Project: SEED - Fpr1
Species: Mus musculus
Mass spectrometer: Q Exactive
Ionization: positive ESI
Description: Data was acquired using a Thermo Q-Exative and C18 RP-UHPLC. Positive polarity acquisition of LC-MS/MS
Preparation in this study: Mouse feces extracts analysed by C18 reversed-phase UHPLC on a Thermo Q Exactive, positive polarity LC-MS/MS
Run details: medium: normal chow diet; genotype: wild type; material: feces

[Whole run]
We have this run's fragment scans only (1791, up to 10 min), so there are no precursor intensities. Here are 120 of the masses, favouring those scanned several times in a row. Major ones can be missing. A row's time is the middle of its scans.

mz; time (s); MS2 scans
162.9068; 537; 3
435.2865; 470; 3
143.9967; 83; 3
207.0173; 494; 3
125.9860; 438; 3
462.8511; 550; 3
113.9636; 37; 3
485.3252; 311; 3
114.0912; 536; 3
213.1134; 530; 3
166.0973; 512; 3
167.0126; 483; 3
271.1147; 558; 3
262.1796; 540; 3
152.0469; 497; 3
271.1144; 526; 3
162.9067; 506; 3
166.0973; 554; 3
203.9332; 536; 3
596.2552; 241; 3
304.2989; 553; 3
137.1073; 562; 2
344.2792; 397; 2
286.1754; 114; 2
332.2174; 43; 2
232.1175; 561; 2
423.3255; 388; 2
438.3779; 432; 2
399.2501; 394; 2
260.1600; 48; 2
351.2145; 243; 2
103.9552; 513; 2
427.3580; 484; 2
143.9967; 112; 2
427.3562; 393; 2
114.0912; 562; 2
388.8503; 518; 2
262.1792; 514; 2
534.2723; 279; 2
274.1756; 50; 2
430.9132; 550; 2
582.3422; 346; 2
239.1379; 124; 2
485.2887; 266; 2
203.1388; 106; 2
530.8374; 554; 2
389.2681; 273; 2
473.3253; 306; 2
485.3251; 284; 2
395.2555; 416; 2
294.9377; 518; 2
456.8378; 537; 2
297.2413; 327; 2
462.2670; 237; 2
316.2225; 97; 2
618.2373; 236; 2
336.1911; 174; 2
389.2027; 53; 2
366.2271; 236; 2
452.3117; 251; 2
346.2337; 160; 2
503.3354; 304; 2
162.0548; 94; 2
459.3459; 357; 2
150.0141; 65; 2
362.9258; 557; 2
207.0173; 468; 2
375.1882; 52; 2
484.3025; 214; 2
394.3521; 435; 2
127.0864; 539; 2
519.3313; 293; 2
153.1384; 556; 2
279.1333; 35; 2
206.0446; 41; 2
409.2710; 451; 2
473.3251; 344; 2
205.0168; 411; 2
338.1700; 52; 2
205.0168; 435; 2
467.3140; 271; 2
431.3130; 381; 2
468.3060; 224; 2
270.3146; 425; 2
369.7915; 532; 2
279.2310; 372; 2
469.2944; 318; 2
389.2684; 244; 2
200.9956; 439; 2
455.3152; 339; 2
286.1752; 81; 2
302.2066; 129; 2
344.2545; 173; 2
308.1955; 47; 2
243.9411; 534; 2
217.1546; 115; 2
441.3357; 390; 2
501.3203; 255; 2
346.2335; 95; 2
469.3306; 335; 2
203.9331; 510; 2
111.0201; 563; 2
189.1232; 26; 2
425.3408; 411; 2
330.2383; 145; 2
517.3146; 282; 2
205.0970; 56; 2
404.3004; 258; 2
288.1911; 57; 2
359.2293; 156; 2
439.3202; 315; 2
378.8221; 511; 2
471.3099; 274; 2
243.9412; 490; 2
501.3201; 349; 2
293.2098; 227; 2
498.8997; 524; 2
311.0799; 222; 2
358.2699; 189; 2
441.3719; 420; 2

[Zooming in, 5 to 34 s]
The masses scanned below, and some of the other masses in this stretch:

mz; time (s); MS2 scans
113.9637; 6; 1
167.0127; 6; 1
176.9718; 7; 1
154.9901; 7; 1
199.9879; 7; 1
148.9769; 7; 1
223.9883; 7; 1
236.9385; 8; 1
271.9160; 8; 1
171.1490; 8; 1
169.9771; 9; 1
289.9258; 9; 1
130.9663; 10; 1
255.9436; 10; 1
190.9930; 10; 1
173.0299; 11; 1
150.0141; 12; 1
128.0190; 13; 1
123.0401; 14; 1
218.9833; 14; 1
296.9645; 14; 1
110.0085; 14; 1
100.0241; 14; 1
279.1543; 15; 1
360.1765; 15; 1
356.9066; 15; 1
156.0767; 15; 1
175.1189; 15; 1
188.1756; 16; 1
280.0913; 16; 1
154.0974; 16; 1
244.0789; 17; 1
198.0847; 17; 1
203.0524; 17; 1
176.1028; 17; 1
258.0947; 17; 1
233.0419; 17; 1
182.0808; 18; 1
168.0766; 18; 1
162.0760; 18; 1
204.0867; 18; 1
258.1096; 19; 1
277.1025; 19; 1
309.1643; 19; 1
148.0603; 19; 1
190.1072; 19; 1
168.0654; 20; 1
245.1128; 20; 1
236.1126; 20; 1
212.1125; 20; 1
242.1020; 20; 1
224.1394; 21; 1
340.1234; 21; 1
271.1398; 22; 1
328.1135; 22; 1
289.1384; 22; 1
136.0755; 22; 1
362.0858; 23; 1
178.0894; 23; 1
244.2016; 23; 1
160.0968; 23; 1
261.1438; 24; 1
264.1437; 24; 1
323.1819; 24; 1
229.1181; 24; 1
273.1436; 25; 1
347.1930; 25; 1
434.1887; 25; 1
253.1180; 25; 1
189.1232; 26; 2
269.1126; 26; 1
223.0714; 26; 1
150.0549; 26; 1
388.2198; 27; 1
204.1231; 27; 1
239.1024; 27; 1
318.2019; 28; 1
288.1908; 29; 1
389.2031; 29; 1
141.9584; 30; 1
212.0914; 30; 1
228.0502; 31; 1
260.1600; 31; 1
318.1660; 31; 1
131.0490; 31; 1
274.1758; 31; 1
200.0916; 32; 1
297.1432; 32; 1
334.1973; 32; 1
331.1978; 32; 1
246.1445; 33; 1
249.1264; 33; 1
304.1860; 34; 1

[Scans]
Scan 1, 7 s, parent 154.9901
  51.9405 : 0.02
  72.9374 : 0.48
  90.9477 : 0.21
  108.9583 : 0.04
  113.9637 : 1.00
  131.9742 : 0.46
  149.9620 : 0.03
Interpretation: Likely inorganic or metal-containing ion. (p = 0.80)

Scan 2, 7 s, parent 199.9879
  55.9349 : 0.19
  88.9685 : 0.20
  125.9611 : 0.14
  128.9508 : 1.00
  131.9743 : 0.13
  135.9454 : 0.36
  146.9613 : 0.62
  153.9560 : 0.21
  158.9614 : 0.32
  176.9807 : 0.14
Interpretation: Likely inorganic or metal-containing ion. (p = 0.80)

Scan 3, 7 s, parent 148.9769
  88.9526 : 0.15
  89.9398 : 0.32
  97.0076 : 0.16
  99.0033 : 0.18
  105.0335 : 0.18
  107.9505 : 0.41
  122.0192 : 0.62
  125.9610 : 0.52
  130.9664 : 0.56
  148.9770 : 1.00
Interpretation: Probably not a sample metabolite as such: iron adduct ion, FeC2H7NO3+. (p = 0.97)

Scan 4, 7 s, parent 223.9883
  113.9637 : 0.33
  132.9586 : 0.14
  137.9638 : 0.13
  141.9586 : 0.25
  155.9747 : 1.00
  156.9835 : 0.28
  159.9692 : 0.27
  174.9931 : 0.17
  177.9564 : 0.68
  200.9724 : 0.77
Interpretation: Likely inorganic or metal-containing ion. (p = 0.80)

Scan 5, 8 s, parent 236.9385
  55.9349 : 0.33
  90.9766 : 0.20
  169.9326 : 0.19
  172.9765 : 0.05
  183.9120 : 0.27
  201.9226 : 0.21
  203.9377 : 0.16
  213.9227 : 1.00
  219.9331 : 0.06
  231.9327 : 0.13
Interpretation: Likely inorganic or metal-containing ion. (p = 0.80)

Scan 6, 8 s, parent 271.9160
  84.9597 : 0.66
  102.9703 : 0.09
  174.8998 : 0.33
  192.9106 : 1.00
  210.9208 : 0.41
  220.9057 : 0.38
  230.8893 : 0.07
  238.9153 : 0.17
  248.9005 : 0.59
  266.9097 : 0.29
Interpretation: Likely inorganic or metal-containing ion. (p = 0.80)

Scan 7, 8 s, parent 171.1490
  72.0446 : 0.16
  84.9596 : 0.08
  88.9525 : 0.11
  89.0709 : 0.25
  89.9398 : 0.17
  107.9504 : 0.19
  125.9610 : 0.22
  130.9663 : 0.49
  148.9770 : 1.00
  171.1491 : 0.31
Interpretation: Best ion formula, uncertain: C9H19N2O+. Much of the strong signal is not assigned to this ion.

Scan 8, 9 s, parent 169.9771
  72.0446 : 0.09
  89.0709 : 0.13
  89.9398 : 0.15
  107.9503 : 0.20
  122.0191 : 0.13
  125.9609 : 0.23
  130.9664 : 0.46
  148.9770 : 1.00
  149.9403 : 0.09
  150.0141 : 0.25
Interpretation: Likely inorganic or metal-containing ion. (p = 0.80)

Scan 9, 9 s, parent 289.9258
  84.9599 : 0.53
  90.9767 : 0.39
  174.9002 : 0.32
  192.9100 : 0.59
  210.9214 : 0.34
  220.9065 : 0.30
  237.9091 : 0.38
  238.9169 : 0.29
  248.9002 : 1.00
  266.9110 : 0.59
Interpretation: Likely inorganic or metal-containing ion. (p = 0.80)

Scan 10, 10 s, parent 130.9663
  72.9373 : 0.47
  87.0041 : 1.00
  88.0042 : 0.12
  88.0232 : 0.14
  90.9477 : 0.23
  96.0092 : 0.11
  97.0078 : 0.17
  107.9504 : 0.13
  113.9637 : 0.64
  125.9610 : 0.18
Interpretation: Probably not a sample metabolite as such: iron adduct ion, FeC2H5NO2+. (p = 0.97)

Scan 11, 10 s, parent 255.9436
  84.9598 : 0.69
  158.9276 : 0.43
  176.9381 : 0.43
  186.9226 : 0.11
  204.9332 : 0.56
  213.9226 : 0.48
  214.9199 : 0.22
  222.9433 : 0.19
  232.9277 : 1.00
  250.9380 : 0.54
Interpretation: Likely inorganic or metal-containing ion. (p = 0.80)

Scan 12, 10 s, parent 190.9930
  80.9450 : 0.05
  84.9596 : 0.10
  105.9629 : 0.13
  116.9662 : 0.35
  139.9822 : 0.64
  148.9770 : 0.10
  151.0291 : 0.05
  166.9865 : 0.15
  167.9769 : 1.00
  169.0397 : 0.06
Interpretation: Likely inorganic or metal-containing ion. (p = 0.80)

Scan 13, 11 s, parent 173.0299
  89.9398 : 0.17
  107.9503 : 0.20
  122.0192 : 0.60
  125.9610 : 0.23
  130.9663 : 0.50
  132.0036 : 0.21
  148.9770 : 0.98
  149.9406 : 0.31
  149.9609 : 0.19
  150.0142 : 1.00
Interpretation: Likely inorganic or metal-containing ion. (p = 0.80)

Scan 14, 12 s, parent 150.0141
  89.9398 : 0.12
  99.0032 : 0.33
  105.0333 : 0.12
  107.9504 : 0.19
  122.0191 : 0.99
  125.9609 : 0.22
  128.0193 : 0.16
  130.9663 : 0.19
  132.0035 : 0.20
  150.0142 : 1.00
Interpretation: Precursor loses H2O to 132.0035, CO to 122.0191.

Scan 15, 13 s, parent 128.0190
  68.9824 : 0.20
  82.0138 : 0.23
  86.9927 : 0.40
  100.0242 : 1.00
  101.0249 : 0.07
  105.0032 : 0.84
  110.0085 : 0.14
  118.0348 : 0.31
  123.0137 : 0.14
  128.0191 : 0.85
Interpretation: Probably not a sample metabolite as such: magnesium adduct ion, MgC3H6NO3+. (p = 0.73)

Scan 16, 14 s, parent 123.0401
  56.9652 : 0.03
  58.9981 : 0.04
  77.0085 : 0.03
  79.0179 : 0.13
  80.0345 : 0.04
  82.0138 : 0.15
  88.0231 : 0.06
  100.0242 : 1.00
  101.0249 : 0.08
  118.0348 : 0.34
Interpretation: Probably not a sample metabolite as such: magnesium adduct ion, MgC4H7N2O+. (p = 0.89)

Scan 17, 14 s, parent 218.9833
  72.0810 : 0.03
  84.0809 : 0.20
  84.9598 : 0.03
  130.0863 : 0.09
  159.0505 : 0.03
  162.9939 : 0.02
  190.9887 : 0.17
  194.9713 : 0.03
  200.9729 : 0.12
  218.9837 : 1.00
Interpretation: Best ion formula, uncertain: C7H4N2NaO3S+. The call may need more than this one scan.

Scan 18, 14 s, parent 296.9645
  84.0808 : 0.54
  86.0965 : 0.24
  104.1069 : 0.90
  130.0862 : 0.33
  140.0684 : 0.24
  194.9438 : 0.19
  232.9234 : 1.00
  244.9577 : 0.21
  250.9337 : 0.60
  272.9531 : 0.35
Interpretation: Likely inorganic or metal-containing ion. A better scan would help confirm this. (p = 0.78)

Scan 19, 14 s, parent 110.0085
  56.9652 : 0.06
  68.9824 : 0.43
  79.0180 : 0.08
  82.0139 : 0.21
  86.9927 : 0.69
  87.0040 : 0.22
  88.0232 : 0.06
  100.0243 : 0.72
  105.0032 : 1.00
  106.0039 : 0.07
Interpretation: Probably not a sample metabolite as such: magnesium adduct ion, MgC3H4NO2+. (p = 0.96)

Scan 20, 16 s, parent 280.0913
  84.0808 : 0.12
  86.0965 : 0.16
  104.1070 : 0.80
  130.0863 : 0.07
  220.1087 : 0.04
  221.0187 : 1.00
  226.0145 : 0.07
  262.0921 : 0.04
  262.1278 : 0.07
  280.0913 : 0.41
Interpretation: Best structure, with high confidence: Glycero-3-phosphocholine, C[N+](C)(C)CCOP(=O)([O-])OCC(O)CO (C8H20NO6P, [M+Na]+). (p = 0.94). Class: Glycerophospholipids.
Annotated peaks:
- 84.0808 C5H10N+
- 86.0965 C5H12N+
- 104.1070 C5H14NO+ choline
- 130.0863 C6H12NO2+
- 221.0187 C5H11NaO6P+
- 280.0913 C8H20NNaO6P+ precursor
Chance of each structure for C8H20NO6P [M+Na]+:
- Glycero-3-phosphocholine, C[N+](C)(C)CCOP(=O)([O-])OCC(O)CO (94%)
- none of these (6%)

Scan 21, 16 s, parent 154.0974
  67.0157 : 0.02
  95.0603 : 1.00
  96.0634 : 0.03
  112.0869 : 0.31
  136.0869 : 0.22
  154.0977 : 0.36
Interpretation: [M+H]+ of C7H11N3O, probably N-Acetylhistamine, CC(=O)NCCc1c[nH]cn1. (p = 0.88).
Annotated peaks:
- 95.0603 C5H7N2+
- 112.0869 C5H10N3+
- 136.0869 C7H10N3+
- 154.0977 C7H12N3O+ precursor
Chance of each structure for C7H11N3O [M+H]+:
- N-Acetylhistamine, CC(=O)NCCc1c[nH]cn1 (88%)
- none of these (12%)

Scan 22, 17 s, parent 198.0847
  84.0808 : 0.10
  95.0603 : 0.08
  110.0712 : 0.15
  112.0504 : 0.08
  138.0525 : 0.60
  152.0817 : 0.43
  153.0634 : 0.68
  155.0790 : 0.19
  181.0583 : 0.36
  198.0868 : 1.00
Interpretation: Precursor loses NH3 to 181.0583, HNCO to 155.0790, CH3NO to 153.0634.

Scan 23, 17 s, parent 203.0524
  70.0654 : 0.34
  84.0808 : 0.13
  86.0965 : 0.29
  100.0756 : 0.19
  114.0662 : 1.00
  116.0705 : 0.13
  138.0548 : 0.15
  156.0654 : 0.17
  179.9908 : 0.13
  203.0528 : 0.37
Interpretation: By mass alone: 138.0548 C7H8NO2+.

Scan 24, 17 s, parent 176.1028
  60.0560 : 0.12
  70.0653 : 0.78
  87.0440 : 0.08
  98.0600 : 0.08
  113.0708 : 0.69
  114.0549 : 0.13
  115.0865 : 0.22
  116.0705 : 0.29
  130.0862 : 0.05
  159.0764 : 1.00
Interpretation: Level 2: Citrulline | C6H13N3O3 | [M+H]+ | NC(=O)NCCCC(N)C(=O)O. Belongs to Organic acids and derivatives > Carboxylic acids and derivatives.
Annotated peaks:
- 70.0653 C4H8N+
- 113.0708 C5H9N2O+
- 114.0549 C5H8NO2+
- 115.0865 C5H11N2O+
- 116.0705 C5H10NO2+
- 159.0764 C6H11N2O3+

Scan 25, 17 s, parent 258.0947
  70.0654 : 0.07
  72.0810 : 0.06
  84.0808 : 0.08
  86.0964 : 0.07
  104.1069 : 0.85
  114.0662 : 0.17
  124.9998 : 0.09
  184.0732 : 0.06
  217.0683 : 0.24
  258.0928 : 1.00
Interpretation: By mass alone: 114.0662 C4H8N3O+, 104.1069 C5H14NO+, 86.0964 C5H12N+, 84.0808 C5H10N+, 72.0810 C4H10N+, 70.0654 C4H8N+. Commonly read as 104.1069 (choline), though other structures fit. Ranked ion formulas (unconfirmed): C9H17NNaO6+, score 0.36; C15H16NOS+, score 0.32.

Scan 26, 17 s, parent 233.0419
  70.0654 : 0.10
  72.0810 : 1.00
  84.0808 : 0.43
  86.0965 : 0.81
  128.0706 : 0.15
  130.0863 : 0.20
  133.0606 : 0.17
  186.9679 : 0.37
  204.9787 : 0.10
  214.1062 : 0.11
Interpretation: By mass alone: 128.0706 C6H10NO2+, 84.0808 C5H10N+, 72.0810 C4H10N+, 70.0654 C4H8N+. Commonly read as 84.0808 (lysine or pipecolate immonium), though other structures fit.

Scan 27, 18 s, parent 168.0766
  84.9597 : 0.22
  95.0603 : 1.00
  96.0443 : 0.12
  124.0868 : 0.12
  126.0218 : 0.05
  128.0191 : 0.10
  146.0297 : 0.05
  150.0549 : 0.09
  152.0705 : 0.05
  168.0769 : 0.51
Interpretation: [M+H]+ of C7H9N3O2, probably Spinacine, O=C(O)C1Cc2[nH]cnc2CN1. (p = 0.83). Class: Carboxylic acids and derivatives.
Annotated peaks:
- 95.0603 C5H7N2+
- 96.0443 C5H6NO+
- 124.0868 C6H10N3+
- 168.0769 C7H10N3O2+ precursor
Chance of each structure for C7H9N3O2 [M+H]+:
- Spinacine, O=C(O)C1Cc2[nH]cnc2CN1 (83%)
- none of these (17%)

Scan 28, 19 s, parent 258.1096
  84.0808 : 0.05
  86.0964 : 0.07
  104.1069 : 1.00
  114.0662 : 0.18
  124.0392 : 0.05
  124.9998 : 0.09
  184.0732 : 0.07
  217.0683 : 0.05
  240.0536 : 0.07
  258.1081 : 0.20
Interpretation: Elutes with scan 20, and together they fit one molecule, C8H20NO6P, as [M+Na]+ there and [M+H]+ here. Without that clue: Ranked ion formulas (unconfirmed): C8H21NO6P+, score 0.62. If right, neutral C8H20NO6P, [M+H]+. Under C8H21NO6P+: assigned product ions: 184.0732 C5H15NO4P+, 124.9998 C2H6O4P+, 124.0392 C6H6NO2+, 104.1069 C5H14NO+, 86.0964 C5H12N+, 84.0808 C5H10N+. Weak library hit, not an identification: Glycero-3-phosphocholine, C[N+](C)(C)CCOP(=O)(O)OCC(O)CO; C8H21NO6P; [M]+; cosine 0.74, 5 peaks.

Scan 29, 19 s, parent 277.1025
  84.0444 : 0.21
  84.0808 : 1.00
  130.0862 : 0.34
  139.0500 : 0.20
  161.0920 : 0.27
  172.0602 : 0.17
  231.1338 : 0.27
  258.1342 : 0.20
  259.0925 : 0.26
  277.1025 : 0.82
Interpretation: Tentatively .gamma.-Glutamyl-L-glutamic Acid, NC(CCC(=O)NC(CCC(=O)O)C(=O)O)C(=O)O or a related isomer (C10H16N2O7, [M+H]+). A better scan would help confirm this. (p = 0.56).
Annotated peaks:
- 84.0444 C4H6NO+
- 84.0808 C5H10N+
- 130.0862 C6H12NO2+
- 139.0500 C6H7N2O2+
- 161.0920 C6H13N2O3+
- 172.0602 C7H10NO4+
- 259.0925 C10H15N2O6+
- 277.1025 C10H17N2O7+ precursor
Chance of each structure for C10H16N2O7 [M+H]+:
- .gamma.-Glutamyl-L-glutamic Acid, NC(CCC(=O)NC(CCC(=O)O)C(=O)O)C(=O)O (29%)
- Glu-glu, NC(CCC(=O)O)C(=O)NC(CCC(=O)O)C(=O)O (4%)
- none of these (67%)

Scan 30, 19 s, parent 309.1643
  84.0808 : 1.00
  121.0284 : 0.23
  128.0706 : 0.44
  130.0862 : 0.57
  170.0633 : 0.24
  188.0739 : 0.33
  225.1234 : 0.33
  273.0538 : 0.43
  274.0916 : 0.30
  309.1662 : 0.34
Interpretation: [M+H]+ of C12H24N2O7; best candidate, uncertain: fructosyl-lysine, NC(CCCCNCC(=O)C(O)C(O)C(O)CO)C(=O)O. (p = 0.56).
Annotated peaks:
- 84.0808 C5H10N+
- 121.0284 C7H5O2+
- 128.0706 C6H10NO2+
- 130.0862 C6H12NO2+
- 225.1234 C11H17N2O3+
- 309.1662 C12H25N2O7+ precursor
Chance of each structure for C12H24N2O7 [M+H]+:
- fructosyl-lysine, NC(CCCCNCC(=O)C(O)C(O)C(O)CO)C(=O)O (56%)
- none of these (44%)

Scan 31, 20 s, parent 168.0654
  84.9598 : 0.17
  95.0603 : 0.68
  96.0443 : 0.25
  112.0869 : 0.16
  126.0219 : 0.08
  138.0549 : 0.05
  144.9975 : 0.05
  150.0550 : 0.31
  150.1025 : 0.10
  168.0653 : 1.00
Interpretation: The ion is C8H10NO3+. Possibly formed in the source.

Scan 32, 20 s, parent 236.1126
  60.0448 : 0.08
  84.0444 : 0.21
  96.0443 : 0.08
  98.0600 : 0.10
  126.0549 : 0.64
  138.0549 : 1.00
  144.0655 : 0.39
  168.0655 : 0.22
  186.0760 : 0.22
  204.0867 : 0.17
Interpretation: [M+H]+ of C9H17NO6; probably Methyl 2-acetamido-2-deoxy-glucopyranoside, COC1OC(CO)C(O)C(O)C1NC(C)=O or a near isomer. (p = 0.76). Class: Organooxygen compounds.
Annotated peaks:
- 60.0448 C2H6NO+
- 84.0444 C4H6NO+
- 96.0443 C5H6NO+
- 98.0600 C5H8NO+
- 126.0549 C6H8NO2+
- 138.0549 C7H8NO2+
- 144.0655 C6H10NO3+
- 168.0655 C8H10NO3+
- 186.0760 C8H12NO4+
- 204.0867 C8H14NO5+

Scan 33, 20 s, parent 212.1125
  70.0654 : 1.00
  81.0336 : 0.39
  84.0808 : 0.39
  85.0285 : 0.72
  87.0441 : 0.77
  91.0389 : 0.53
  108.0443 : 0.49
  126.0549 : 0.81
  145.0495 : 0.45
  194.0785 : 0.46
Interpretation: The ion is C7H18NO6+. (p = 0.98). Class: Organooxygen compounds. A better scan would help confirm this.
Annotated peaks:
- 81.0336 C5H5O+
- 85.0285 C4H5O2+
- 87.0441 C4H7O2+
- 91.0389 C3H7O3+
- 145.0495 C6H9O4+

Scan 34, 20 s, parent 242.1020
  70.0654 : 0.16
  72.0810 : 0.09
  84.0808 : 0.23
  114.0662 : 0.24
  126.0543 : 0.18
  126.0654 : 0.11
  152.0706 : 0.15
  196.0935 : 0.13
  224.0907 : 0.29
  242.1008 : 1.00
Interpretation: C11H16NO5+; most likely C11H15NO5 as [M+H]+. No structure assigned. A better scan would help confirm this. (p = 0.72).
Annotated peaks:
- 70.0654 C4H8N+
- 72.0810 C4H10N+
- 84.0808 C5H10N+
- 126.0543 C6H8NO2+
- 152.0706 C8H10NO2+
- 224.0907 C11H14NO4+
- 242.1008 C11H16NO5+ precursor

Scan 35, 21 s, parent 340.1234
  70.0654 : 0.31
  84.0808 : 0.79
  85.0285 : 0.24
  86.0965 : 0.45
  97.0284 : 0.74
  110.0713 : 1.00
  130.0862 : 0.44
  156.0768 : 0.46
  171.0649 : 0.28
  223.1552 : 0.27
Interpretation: Best ion formula, uncertain: C12H22NO10+. A better scan would help confirm this. (p = 0.76).
Annotated peaks:
- 85.0285 C4H5O2+
- 97.0284 C5H5O2+
- 171.0649 C8H11O4+

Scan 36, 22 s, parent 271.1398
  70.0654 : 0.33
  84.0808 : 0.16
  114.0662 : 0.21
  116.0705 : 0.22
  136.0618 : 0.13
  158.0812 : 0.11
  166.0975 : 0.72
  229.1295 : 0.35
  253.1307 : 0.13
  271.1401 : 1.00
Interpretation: [M+H]+ of C11H18N4O4; best candidate, uncertain: CC(=O)NC(CCCNc1nc(O)c(C)[nH]1)C(=O)O. (p = 0.65). Class: Carboxylic acids and derivatives.
Annotated peaks:
- 70.0654 C4H8N+
- 84.0808 C5H10N+
- 114.0662 C4H8N3O+
- 116.0705 C5H10NO2+
- 158.0812 C7H12NO3+
- 166.0975 C8H12N3O+
- 229.1295 C9H17N4O3+
- 271.1401 C11H19N4O4+ precursor
Chance of each structure for C11H18N4O4 [M+H]+:
- CC(=O)NC(CCCNc1nc(O)c(C)[nH]1)C(=O)O (65%)
- none of these (35%)

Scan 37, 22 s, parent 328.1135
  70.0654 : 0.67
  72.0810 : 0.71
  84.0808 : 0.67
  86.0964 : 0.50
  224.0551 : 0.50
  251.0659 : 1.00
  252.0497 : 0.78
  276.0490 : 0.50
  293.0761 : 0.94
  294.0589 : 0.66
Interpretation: Likely metal adduct ion. (p = 0.56)

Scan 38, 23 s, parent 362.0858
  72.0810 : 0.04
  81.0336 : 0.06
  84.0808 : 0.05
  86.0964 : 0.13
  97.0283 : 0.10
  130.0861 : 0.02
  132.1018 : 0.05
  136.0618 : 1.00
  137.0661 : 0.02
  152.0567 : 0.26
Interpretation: C11H17N5O7P+; most likely C11H16N5O7P as [M+H]+. No structure assigned. (p = 0.97).
Annotated peaks:
- 81.0336 C5H5O+
- 84.0808 C5H10N+
- 86.0964 C5H12N+
- 97.0283 C5H5O2+
- 132.1018 C6H14NO2+
- 136.0618 C5H6N5+
- 152.0567 C5H6N5O+
Chance of each structure for C11H16N5O7P [M+H]+:
- COP(=O)(O)OCC1OC(n2cnc3c(N)ncnc32)C(O)C1O (21%)
- 2'-O-methyladenosine 5'-monophosphate, COC1C(O)C(COP(=O)(O)O)OC1n1cnc2c(N)ncnc21 (4%)
- none of these (75%)

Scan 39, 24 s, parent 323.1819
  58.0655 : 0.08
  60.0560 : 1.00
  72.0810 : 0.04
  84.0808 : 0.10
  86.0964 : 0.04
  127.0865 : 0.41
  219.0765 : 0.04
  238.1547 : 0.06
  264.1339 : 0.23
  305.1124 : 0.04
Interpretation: Best ion formula, uncertain: C14H23N6O3+. (p = 0.58).
Annotated peaks:
- 58.0655 C3H8N+
- 84.0808 C5H10N+
- 127.0865 C6H11N2O+
- 219.0765 C11H11N2O3+
- 238.1547 C12H20N3O2+
- 264.1339 C13H18N3O3+

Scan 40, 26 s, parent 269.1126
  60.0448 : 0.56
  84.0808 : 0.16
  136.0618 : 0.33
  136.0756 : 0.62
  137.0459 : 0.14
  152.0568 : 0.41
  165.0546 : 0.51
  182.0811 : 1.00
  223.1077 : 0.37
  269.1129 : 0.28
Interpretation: [M+H]+ of C12H16N2O5. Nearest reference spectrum Ser-Tyr, c1(CC(NC(=O)C(N)CO)C(=O)O)ccc(O)cc1; the fit is partial, so an isomer is as likely. (Carboxylic acids and derivatives).
Annotated peaks:
- 60.0448 C2H6NO+
- 136.0756 C8H10NO+
- 165.0546 C9H9O3+
- 182.0811 C9H12NO3+
- 223.1077 C11H15N2O3+
- 269.1129 C12H17N2O5+ precursor

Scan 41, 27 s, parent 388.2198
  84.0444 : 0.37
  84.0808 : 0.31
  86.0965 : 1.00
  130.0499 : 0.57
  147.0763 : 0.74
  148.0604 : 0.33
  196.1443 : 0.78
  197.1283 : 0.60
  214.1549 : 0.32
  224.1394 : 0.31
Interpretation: C16H30N5O6+; most likely C16H29N5O6 as [M+H]+. No structure assigned. (p = 0.97). Class: Polypeptides.
Annotated peaks:
- 84.0444 C4H6NO+
- 84.0808 C5H10N+
- 86.0965 C5H12N+
- 130.0499 C5H8NO3+
- 147.0763 C5H11N2O3+
- 148.0604 C5H10NO4+
- 196.1443 C10H18N3O+
- 197.1283 C10H17N2O2+
- 214.1549 C10H20N3O2+
- 224.1394 C11H18N3O2+
Chance of each structure for C16H29N5O6 [M+H]+:
- Gln-Leu-Gln, CC(C)CC(NC(=O)C(N)CCC(N)=O)C(=O)NC(CCC(N)=O)C(=O)O (43%)
- Gln-Ile-Gln, CCC(C)C(NC(=O)C(N)CCC(N)=O)C(=O)NC(CCC(N)=O)C(=O)O (6%)
- none of these (51%)

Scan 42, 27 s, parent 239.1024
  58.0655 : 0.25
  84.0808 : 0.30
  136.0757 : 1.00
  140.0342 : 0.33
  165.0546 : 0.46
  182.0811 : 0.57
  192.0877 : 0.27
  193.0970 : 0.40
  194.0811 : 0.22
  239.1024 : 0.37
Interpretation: Tentatively Gly-Tyr, NCC(=O)NC(Cc1ccc(O)cc1)C(=O)O or a related isomer (C11H14N2O4, [M+H]+). (p = 0.63). Class: Carboxylic acids and derivatives.
Annotated peaks:
- 58.0655 C3H8N+
- 84.0808 C5H10N+
- 136.0757 C8H10NO+
- 140.0342 C6H6NO3+
- 165.0546 C9H9O3+
- 182.0811 C9H12NO3+
- 193.0970 C10H13N2O2+
- 194.0811 C10H12NO3+
- 239.1024 C11H15N2O4+ precursor

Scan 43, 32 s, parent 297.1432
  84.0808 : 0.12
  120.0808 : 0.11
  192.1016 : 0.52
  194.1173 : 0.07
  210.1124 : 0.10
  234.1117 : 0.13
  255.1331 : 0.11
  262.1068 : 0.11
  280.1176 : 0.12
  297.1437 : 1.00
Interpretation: Best ion formula, uncertain: C14H21N2O5+. This ion alone may not settle the call. (p = 0.88).
Annotated peaks:
- 84.0808 C5H10N+
- 120.0808 C8H10N+
- 192.1016 C11H14NO2+
- 194.1173 C11H16NO2+
- 210.1124 C11H16NO3+
- 234.1117 C13H16NO3+
- 255.1331 C12H19N2O4+
- 262.1068 C14H16NO4+
- 280.1176 C14H18NO5+
- 297.1437 C14H21N2O5+ precursor

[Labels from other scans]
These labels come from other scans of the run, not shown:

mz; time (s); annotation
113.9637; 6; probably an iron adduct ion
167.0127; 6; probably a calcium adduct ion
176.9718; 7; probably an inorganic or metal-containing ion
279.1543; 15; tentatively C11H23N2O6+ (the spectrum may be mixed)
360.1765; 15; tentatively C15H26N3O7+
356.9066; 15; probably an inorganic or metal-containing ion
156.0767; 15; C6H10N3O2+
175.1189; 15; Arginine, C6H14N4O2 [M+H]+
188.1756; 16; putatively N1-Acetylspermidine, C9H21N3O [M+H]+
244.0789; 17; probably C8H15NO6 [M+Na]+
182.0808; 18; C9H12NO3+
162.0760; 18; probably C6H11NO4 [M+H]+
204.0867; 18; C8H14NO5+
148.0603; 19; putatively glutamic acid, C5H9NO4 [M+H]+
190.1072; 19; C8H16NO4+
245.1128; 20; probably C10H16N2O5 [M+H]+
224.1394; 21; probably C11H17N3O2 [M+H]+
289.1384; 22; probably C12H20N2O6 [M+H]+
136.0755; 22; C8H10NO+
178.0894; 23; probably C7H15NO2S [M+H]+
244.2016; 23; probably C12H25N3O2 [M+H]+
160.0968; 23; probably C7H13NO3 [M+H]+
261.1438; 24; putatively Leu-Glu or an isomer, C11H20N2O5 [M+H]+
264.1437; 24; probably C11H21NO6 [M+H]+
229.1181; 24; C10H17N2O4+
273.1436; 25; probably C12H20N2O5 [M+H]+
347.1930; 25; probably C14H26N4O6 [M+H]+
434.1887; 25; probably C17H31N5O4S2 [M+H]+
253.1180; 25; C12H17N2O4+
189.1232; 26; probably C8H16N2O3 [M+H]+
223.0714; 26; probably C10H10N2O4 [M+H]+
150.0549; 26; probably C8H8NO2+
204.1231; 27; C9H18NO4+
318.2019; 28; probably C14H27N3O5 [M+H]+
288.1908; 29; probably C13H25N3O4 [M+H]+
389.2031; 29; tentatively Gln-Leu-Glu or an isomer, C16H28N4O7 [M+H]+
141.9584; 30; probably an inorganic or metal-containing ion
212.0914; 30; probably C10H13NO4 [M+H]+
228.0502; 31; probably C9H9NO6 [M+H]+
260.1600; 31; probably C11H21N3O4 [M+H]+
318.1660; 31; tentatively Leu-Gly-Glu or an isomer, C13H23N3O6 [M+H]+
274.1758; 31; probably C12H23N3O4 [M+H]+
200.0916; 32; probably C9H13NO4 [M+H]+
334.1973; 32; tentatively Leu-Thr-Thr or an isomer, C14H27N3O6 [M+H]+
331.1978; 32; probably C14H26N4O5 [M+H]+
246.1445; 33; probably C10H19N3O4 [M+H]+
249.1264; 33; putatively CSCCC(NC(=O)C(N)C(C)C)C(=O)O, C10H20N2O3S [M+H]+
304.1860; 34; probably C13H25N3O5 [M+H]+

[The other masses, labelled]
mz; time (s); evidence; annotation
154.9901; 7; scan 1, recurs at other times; probably an inorganic or metal-containing ion (perhaps background, or a peak's tail)
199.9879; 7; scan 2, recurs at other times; probably an inorganic or metal-containing ion (perhaps background, or a peak's tail)
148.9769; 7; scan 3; probably an iron adduct ion
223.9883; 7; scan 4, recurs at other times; probably an inorganic or metal-containing ion (perhaps background, or a peak's tail)
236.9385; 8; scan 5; probably an inorganic or metal-containing ion
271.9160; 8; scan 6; probably an inorganic or metal-containing ion
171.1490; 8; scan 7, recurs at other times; tentatively C9H19N2O+ (the spectrum may be mixed) (perhaps background, or a peak's tail)
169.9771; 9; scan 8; probably an inorganic or metal-containing ion
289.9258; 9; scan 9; probably an inorganic or metal-containing ion
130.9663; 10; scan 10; probably an iron adduct ion
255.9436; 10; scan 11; probably an inorganic or metal-containing ion
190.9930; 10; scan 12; probably an inorganic or metal-containing ion
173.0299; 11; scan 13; probably an inorganic or metal-containing ion
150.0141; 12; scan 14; no label
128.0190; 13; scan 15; probably a magnesium adduct ion
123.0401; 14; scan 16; probably a magnesium adduct ion
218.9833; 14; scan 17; tentatively C7H4N2NaO3S+
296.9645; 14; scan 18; probably an inorganic or metal-containing ion
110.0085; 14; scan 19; probably a magnesium adduct ion
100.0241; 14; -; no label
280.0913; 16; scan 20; Glycero-3-phosphocholine, C8H20NO6P [M+Na]+
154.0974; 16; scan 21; likely N-Acetylhistamine, C7H11N3O [M+H]+
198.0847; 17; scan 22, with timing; probably [M+Na]+ of the molecule that gives 176.1028 (putatively Citrulline)
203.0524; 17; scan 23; no label
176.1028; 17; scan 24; putatively Citrulline, C6H13N3O3 [M+H]+
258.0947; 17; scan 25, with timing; probably [M+Na]+ of the molecule that gives 236.1126 (likely Methyl 2-acetamido-2-deoxy-glucopyranoside or an isomer)
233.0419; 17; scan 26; no label
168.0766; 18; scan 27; likely Spinacine, C7H9N3O2 [M+H]+
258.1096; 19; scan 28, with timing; probably [M+H]+ of the molecule that gives 280.0913 (Glycero-3-phosphocholine)
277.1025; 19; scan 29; tentatively .gamma.-Glutamyl-L-glutamic Acid or an isomer, C10H16N2O7 [M+H]+
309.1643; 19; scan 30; tentatively fructosyl-lysine, C12H24N2O7 [M+H]+
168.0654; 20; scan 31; probably C8H10NO3+
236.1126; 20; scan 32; likely Methyl 2-acetamido-2-deoxy-glucopyranoside or an isomer, C9H17NO6 [M+H]+
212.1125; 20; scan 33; probably C7H18NO6+
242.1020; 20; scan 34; probably C11H15NO5 [M+H]+
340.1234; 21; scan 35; tentatively C12H22NO10+
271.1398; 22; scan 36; tentatively CC(=O)NC(CCCNc1nc(O)c(C)[nH]1)C(=O)O, C11H18N4O4 [M+H]+
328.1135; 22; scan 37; probably a metal adduct ion
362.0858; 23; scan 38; probably C11H16N5O7P [M+H]+
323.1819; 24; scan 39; tentatively C14H23N6O3+
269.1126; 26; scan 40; tentatively Ser-Tyr or an isomer, C12H16N2O5 [M+H]+
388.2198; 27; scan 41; probably C16H29N5O6 [M+H]+
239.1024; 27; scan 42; tentatively Gly-Tyr or an isomer, C11H14N2O4 [M+H]+
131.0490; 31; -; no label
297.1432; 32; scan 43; tentatively C14H21N2O5+

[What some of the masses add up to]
- At 16 s, 2 masses probably come from one molecule, Glycero-3-phosphocholine (C8H20NO6P): 280.0913 [M+Na]+ and 258.1096 [M+H]+.
- At 17 s, 2 masses probably come from one molecule, putatively Citrulline (C6H13N3O3): 176.1028 [M+H]+ and 198.0847 [M+Na]+.
- At 20 s, 2 masses probably come from one molecule, likely Methyl 2-acetamido-2-deoxy-glucopyranoside or an isomer (C9H17NO6): 236.1126 [M+H]+ and 258.0947 [M+Na]+.